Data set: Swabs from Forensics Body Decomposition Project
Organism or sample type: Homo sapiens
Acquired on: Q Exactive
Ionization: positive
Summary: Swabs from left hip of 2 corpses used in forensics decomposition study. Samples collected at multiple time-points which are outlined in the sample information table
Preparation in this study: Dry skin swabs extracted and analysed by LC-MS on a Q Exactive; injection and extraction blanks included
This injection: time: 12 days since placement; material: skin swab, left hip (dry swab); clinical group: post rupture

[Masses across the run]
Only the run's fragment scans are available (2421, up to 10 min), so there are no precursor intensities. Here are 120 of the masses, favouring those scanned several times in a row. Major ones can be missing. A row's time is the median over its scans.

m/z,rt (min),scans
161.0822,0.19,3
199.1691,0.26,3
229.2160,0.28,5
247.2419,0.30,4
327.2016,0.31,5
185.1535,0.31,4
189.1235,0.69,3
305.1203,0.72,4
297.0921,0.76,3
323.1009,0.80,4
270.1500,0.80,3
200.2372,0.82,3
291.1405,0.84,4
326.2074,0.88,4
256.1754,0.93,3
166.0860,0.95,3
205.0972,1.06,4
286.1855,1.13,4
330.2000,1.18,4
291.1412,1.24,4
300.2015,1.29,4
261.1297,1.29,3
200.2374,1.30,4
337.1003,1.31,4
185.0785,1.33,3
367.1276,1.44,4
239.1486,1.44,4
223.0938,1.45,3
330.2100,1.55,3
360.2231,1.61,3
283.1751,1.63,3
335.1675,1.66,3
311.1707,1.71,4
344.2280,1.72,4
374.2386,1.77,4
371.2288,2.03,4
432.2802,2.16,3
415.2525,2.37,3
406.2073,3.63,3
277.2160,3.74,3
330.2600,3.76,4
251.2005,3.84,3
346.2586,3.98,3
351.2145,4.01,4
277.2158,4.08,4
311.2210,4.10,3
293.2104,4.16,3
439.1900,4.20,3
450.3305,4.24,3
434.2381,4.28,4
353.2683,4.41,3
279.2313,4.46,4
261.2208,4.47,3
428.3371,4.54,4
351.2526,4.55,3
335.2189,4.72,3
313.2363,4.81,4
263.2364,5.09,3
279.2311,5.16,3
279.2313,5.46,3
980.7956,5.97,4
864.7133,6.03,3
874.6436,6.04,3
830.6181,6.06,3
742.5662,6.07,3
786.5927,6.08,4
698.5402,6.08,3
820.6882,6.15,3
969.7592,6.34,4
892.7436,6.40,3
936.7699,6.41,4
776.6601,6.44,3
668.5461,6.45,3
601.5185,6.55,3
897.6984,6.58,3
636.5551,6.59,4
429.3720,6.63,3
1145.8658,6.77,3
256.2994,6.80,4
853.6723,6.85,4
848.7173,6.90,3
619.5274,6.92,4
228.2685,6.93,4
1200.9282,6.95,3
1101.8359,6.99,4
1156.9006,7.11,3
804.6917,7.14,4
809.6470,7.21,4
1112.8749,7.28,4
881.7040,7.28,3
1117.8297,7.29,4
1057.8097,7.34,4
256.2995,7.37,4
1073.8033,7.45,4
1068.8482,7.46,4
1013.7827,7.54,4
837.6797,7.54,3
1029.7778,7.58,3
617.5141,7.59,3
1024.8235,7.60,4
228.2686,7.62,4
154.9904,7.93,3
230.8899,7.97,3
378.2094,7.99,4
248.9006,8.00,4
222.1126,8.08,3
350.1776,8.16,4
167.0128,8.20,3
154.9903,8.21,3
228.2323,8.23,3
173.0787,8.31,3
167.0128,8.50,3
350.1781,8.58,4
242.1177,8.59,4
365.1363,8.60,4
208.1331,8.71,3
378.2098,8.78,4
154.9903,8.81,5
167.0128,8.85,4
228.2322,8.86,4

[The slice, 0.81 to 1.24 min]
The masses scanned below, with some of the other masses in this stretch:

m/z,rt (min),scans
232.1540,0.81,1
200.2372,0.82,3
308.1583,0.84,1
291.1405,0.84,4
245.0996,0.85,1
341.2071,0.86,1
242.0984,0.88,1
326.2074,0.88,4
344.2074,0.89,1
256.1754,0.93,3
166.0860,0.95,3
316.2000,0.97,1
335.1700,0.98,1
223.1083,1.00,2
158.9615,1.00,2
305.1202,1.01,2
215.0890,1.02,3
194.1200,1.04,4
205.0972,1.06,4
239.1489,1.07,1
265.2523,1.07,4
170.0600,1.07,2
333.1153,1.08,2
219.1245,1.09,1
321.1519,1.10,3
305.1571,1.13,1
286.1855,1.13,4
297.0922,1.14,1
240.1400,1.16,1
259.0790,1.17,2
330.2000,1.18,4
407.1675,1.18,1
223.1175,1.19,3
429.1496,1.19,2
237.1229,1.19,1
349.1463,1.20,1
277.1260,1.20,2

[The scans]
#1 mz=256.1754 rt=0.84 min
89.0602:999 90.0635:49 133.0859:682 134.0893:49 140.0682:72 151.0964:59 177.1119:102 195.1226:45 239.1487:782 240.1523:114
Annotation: C10H22O6, seen as [M+NH4]+; assigned to pentaethylene glycol, OCCOCCOCCOCCOCCO. Likely class: Organooxygen compounds.
Peaks:
m/z 89.0602 C4H9O2+ (piece *CCOCCO)
m/z 151.0964 C6H15O4+ (piece *OCCOCCOCCO)
m/z 177.1119 C8H17O4+ (piece *CCOCCOCCOCCO)
m/z 195.1226 C8H19O5+ (piece *OCCOCCOCCOCCO)
m/z 239.1487 C10H23O6+ loss of NH3
Ranked candidates for C10H22O6 [M+NH4]+:
pentaethylene glycol, OCCOCCOCCOCCOCCO (90%)
none of these (10%)

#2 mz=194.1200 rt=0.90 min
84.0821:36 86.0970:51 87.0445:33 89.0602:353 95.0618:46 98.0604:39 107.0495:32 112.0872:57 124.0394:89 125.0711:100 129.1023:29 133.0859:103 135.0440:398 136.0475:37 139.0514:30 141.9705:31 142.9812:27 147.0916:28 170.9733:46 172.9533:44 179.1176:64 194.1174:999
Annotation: Ion C11H16NO2+, likely [M+H]+ of C11H15NO2; structure open.
Peaks:
m/z 86.0970 C5H12N+
m/z 87.0445 C4H7O2+
m/z 98.0604 C5H8NO+ loss of C6H8O
m/z 107.0495 C7H7O+ loss of C4H9NO
m/z 124.0394 C6H6NO2+ loss of C5H10
m/z 135.0440 C8H7O2+ loss of C3H9N
m/z 194.1174 C11H16NO2+ (precursor)

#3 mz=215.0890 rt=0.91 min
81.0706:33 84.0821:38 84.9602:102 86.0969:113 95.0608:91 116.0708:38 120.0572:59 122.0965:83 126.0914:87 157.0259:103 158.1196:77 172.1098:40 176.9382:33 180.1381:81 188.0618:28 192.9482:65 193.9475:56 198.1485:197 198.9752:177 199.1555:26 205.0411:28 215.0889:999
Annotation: Small ions: 122.0965 C8H12N+, 95.0608 C5H7N2+.

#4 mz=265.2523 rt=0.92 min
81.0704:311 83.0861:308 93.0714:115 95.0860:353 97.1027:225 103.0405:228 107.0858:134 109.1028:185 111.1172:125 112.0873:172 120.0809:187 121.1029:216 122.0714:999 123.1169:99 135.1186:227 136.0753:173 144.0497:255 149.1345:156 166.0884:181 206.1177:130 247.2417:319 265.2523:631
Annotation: Mass differences fit H2O to 247.2417. Small ions: 123.1169 C9H15+, 111.1172 C8H15+, 107.0858 C8H11+, 95.0860 C7H11+, 83.0861 C6H11+, 81.0704 C6H9+.

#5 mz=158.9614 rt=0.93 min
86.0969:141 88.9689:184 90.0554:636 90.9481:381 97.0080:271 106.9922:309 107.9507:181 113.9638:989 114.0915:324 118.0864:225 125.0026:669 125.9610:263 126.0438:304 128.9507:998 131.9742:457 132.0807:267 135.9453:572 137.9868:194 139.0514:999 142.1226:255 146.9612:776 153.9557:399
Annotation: Likely salt cluster ion.

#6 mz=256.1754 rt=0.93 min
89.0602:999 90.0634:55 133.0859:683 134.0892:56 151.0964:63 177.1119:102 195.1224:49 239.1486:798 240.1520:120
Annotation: C10H22O6, seen as [M+NH4]+; assigned to pentaethylene glycol, OCCOCCOCCOCCOCCO. Likely class: Organooxygen compounds.
Peaks:
m/z 89.0602 C4H9O2+ (piece *CCOCCO)
m/z 151.0964 C6H15O4+ (piece *OCCOCCOCCO)
m/z 177.1119 C8H17O4+ (piece *CCOCCOCCOCCO)
m/z 195.1224 C8H19O5+ (piece *OCCOCCOCCOCCO)
m/z 239.1486 C10H23O6+ loss of NH3
Ranked candidates for C10H22O6 [M+NH4]+:
pentaethylene glycol, OCCOCCOCCOCCOCCO (91%)
none of these (9%)

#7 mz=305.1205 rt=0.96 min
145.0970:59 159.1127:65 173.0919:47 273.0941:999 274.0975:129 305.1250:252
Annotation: Ion C11H22NaO8+, likely [M+Na]+ of C11H22O8; structure open.
Peaks:
m/z 273.0941 C10H18NaO7+ loss of CH4O

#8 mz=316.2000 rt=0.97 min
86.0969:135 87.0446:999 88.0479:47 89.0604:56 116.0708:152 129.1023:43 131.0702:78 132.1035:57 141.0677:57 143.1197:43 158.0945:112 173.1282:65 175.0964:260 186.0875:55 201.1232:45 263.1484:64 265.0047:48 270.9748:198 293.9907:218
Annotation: Small ions: 116.0708 C5H10NO2+, 89.0604 C4H9O2+, 87.0446 C4H7O2+, 86.0969 C5H12N+. Formula candidates: C18H26N3O2+ 0.27.

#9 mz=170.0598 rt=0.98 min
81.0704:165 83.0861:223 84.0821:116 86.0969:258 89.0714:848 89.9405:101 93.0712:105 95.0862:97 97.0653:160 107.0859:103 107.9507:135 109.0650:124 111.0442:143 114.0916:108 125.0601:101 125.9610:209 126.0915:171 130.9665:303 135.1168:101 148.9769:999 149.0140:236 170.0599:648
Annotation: The ion is C11H8NO+. This ion alone may not settle the call. Much of the strong signal is not assigned to this ion.

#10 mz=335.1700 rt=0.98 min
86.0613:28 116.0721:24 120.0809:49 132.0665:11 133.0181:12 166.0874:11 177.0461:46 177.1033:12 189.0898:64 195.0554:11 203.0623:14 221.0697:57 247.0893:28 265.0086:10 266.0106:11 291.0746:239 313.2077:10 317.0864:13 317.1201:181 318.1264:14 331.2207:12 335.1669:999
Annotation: Likely calcium adduct ion: CaC13H31N2O3S+.

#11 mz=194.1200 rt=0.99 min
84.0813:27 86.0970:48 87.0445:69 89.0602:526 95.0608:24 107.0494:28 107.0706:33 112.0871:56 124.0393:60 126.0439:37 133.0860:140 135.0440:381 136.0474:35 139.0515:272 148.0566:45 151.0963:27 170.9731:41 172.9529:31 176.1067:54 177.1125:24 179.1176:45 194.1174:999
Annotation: Ion C11H16NO2+, likely [M+H]+ of C11H15NO2; structure open.
Peaks:
m/z 84.0813 C5H10N+
m/z 86.0970 C5H12N+
m/z 87.0445 C4H7O2+
m/z 107.0494 C7H7O+ loss of C4H9NO
m/z 124.0393 C6H6NO2+ loss of C5H10
m/z 135.0440 C8H7O2+ loss of C3H9N
m/z 176.1067 C11H14NO+ loss of H2O
m/z 194.1174 C11H16NO2+ (precursor)

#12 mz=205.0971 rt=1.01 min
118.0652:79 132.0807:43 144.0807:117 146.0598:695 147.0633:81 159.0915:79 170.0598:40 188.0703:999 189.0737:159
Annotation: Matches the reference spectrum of Tryptophan. Formula C11H12N2O2, ion [M+H]+, structure NC(Cc1c[nH]c2ccccc12)C(=O)O. The isomer O=C(O)CNCc1c[nH]c2ccccc12 fits about as well. Compound class: Indoles and derivatives.
Peaks:
m/z 118.0652 C8H8N+ loss of C3H5NO2
m/z 132.0807 C9H10N+ loss of C2H3NO2
m/z 144.0807 C10H10N+ loss of CH3NO2
m/z 146.0598 C9H8NO+ loss of C2H5NO
m/z 159.0915 C10H11N2+ loss of CH2O2
m/z 170.0598 C11H8NO+ loss of H2O + NH3
m/z 188.0703 C11H10NO2+ loss of NH3

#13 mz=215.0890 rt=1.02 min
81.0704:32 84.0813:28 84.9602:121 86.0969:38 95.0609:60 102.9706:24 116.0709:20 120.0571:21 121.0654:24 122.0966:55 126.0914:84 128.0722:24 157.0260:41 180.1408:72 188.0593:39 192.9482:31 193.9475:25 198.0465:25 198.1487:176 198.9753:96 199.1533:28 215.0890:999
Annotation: Small ions: 122.0966 C8H12N+, 95.0609 C5H7N2+, 84.0813 C5H10N+. Often a marker: 84.0813 (lysine or pipecolate immonium); isomers are possible.

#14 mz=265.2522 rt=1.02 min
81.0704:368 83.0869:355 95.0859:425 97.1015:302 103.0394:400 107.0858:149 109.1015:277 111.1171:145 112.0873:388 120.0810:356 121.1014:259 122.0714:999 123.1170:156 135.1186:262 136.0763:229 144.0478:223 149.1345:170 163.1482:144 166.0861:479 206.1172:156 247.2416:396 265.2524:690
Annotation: Mass differences fit H2O to 247.2416. Small ions: 163.1482 C12H19+, 123.1170 C9H15+, 111.1171 C8H15+, 109.1015 C8H13+, 107.0858 C8H11+, 97.1015 C7H13+, 95.0859 C7H11+, 81.0704 C6H9+.

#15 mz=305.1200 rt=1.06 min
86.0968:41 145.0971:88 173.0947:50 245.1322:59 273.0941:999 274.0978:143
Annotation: Ion C11H22NaO8+, likely [M+Na]+ of C11H22O8; structure open.
Peaks:
m/z 273.0941 C10H18NaO7+ loss of CH4O

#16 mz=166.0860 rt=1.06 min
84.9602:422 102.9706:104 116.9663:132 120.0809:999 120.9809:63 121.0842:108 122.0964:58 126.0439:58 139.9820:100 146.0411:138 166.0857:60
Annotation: [M+H]+ of C9H11NO2, probably Phenylalanine, NC(Cc1ccccc1)C(=O)O.
Peaks:
m/z 120.0809 C8H10N+ phenylalanine immonium
m/z 122.0964 C8H12N+ loss of CO2
m/z 166.0857 C9H12NO2+ (precursor)
Ranked candidates for C9H11NO2 [M+H]+:
Phenylalanine, NC(Cc1ccccc1)C(=O)O (84%)
none of these (16%)

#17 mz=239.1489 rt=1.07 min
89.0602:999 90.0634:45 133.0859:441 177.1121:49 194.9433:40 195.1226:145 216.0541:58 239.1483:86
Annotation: The ion is C10H23O6+. Likely class: Organooxygen compounds.
Peaks:
m/z 89.0602 C4H9O2+
m/z 177.1121 C8H17O4+ loss of C2H6O2
m/z 195.1226 C8H19O5+ loss of C2H4O
m/z 239.1483 C10H23O6+ (precursor)

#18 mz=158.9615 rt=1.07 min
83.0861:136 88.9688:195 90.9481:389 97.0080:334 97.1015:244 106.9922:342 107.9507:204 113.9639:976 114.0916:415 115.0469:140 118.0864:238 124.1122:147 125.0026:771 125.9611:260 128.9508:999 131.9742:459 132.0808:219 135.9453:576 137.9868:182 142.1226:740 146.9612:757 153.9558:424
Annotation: Likely salt cluster ion.

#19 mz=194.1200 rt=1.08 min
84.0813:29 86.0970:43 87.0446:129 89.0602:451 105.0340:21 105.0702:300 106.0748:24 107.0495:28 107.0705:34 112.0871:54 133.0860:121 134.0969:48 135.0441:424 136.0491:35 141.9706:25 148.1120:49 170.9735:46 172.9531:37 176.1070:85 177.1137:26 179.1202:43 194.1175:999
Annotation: Ion C11H16NO2+, likely [M+H]+ of C11H15NO2; structure open.
Peaks:
m/z 84.0813 C5H10N+
m/z 86.0970 C5H12N+
m/z 87.0446 C4H7O2+
m/z 105.0340 C7H5O+ loss of C4H11NO
m/z 105.0702 C8H9+ loss of C3H7NO2
m/z 107.0495 C7H7O+ loss of C4H9NO
m/z 134.0969 C9H12N+ loss of C2H4O2
m/z 135.0441 C8H7O2+ loss of C3H9N
m/z 148.1120 C10H14N+ loss of CH2O2
m/z 176.1070 C11H14NO+ loss of H2O
m/z 194.1175 C11H16NO2+ (precursor)

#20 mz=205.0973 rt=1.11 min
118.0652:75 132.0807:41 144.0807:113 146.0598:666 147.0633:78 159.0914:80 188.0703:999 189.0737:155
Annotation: [M+H]+ of Tryptophan (C11H12N2O2); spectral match. NC(Cc1c[nH]c2ccccc12)C(=O)O Could also be O=C(O)CNCc1c[nH]c2ccccc12. Class: Indoles and derivatives.
Peaks:
m/z 118.0652 C8H8N+ loss of C3H5NO2
m/z 132.0807 C9H10N+ loss of C2H3NO2
m/z 144.0807 C10H10N+ loss of CH3NO2
m/z 146.0598 C9H8NO+ loss of C2H5NO
m/z 159.0914 C10H11N2+ loss of CH2O2
m/z 188.0703 C11H10NO2+ loss of NH3

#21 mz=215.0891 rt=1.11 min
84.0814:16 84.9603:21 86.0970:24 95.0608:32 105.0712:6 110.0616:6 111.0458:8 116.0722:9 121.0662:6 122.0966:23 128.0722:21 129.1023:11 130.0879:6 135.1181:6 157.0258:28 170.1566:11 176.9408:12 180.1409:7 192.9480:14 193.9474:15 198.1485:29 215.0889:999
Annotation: Small ions: 122.0966 C8H12N+, 95.0608 C5H7N2+, 84.0814 C5H10N+. Often a marker: 84.0814 (lysine or pipecolate immonium); isomers are possible.

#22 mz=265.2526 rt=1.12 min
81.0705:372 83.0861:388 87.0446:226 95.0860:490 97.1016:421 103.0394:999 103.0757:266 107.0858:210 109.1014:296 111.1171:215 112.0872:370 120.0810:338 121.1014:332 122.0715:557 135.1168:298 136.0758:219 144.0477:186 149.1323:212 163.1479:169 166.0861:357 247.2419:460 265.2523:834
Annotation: Mass differences fit H2O to 247.2419. Small ions: 163.1479 C12H19+, 149.1323 C11H17+, 135.1168 C10H15+, 111.1171 C8H15+, 109.1014 C8H13+, 107.0858 C8H11+, 97.1016 C7H13+, 95.0860 C7H11+, 83.0861 C6H11+, 81.0705 C6H9+.

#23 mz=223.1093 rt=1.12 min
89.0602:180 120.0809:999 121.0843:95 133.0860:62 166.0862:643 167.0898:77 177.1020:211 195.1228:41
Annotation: Small ions: 120.0809 C8H10N+, 89.0602 C4H9O2+. Often a marker: 120.0809 (phenylalanine immonium), 89.0602 (polyethylene glycol unit); isomers are possible.

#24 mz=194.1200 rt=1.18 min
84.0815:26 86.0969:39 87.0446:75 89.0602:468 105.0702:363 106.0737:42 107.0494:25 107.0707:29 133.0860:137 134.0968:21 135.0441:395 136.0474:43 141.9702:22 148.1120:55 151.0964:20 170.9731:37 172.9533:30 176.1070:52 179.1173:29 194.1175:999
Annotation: Ion C11H16NO2+, likely [M+H]+ of C11H15NO2; structure open.
Peaks:
m/z 84.0815 C5H10N+
m/z 86.0969 C5H12N+
m/z 87.0446 C4H7O2+
m/z 105.0702 C8H9+ loss of C3H7NO2
m/z 107.0494 C7H7O+ loss of C4H9NO
m/z 134.0968 C9H12N+ loss of C2H4O2
m/z 135.0441 C8H7O2+ loss of C3H9N
m/z 148.1120 C10H14N+ loss of CH2O2
m/z 176.1070 C11H14NO+ loss of H2O
m/z 194.1175 C11H16NO2+ (precursor)

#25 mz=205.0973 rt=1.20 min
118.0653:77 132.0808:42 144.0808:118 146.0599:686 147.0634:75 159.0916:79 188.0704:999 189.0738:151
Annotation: Putatively Tryptophan (C11H12N2O2, [M+H]+): NC(Cc1c[nH]c2ccccc12)C(=O)O Ambiguous: O=C(O)CNCc1c[nH]c2ccccc12 fits too. Class: Organoheterocyclic compounds > Indoles and derivatives.
Peaks:
m/z 118.0653 C8H8N+ loss of C3H5NO2
m/z 132.0808 C9H10N+ loss of C2H3NO2
m/z 144.0808 C10H10N+ loss of CH3NO2
m/z 146.0599 C9H8NO+ loss of C2H5NO
m/z 159.0916 C10H11N2+ loss of CH2O2
m/z 188.0704 C11H10NO2+ loss of NH3

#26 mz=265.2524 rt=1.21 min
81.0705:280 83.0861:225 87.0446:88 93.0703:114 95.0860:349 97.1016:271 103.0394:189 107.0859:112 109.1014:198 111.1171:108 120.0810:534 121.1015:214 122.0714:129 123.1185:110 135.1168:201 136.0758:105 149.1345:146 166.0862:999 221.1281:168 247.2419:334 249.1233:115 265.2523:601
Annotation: Mass differences fit H2O to 247.2419. Small ions: 135.1168 C10H15+, 111.1171 C8H15+, 109.1014 C8H13+, 107.0859 C8H11+, 97.1016 C7H13+, 95.0860 C7H11+, 93.0703 C7H9+, 83.0861 C6H11+, 81.0705 C6H9+.

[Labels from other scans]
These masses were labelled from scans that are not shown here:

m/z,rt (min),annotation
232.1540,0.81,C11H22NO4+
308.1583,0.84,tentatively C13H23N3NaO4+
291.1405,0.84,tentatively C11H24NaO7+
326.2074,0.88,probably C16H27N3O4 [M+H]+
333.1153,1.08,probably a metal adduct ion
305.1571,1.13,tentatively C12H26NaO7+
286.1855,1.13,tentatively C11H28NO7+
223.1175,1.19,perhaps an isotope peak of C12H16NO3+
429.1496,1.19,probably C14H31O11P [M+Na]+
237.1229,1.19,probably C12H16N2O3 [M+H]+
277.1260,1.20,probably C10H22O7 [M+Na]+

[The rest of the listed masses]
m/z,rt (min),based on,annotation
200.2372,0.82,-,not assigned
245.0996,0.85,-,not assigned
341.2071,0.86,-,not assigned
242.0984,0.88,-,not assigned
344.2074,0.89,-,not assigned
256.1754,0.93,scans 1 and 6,"pentaethylene glycol, C10H22O6 [M+NH4]+, usually a lab contaminant"
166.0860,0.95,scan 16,"likely Phenylalanine, C9H11NO2 [M+H]+"
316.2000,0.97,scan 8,not assigned
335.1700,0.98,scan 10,probably a calcium adduct ion
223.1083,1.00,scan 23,not assigned
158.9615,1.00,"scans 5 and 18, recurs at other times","probably a salt cluster ion (perhaps background, or a peak's tail)"
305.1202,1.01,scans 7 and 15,probably C11H22O8 [M+Na]+
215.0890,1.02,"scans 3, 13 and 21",not assigned
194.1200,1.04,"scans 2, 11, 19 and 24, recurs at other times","probably C11H15NO2 [M+H]+ (perhaps background, or a peak's tail)"
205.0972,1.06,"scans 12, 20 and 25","putatively Tryptophan or an isomer, C11H12N2O2 [M+H]+"
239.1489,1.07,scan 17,C10H23O6+
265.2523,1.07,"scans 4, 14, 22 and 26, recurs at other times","not assigned (perhaps background, or a peak's tail)"
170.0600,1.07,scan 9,probably C11H8NO+ (the spectrum may be mixed)
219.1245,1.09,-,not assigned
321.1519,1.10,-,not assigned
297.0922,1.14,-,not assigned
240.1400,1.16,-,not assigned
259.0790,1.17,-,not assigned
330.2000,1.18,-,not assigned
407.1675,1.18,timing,probably [M+H]+ of the molecule that gives 429.1496 (C14H31O11P)
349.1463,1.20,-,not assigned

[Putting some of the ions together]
- At 1.19 min, 2 masses probably come from one molecule, C14H31O11P: 429.1496 [M+Na]+ and 407.1675 [M+H]+.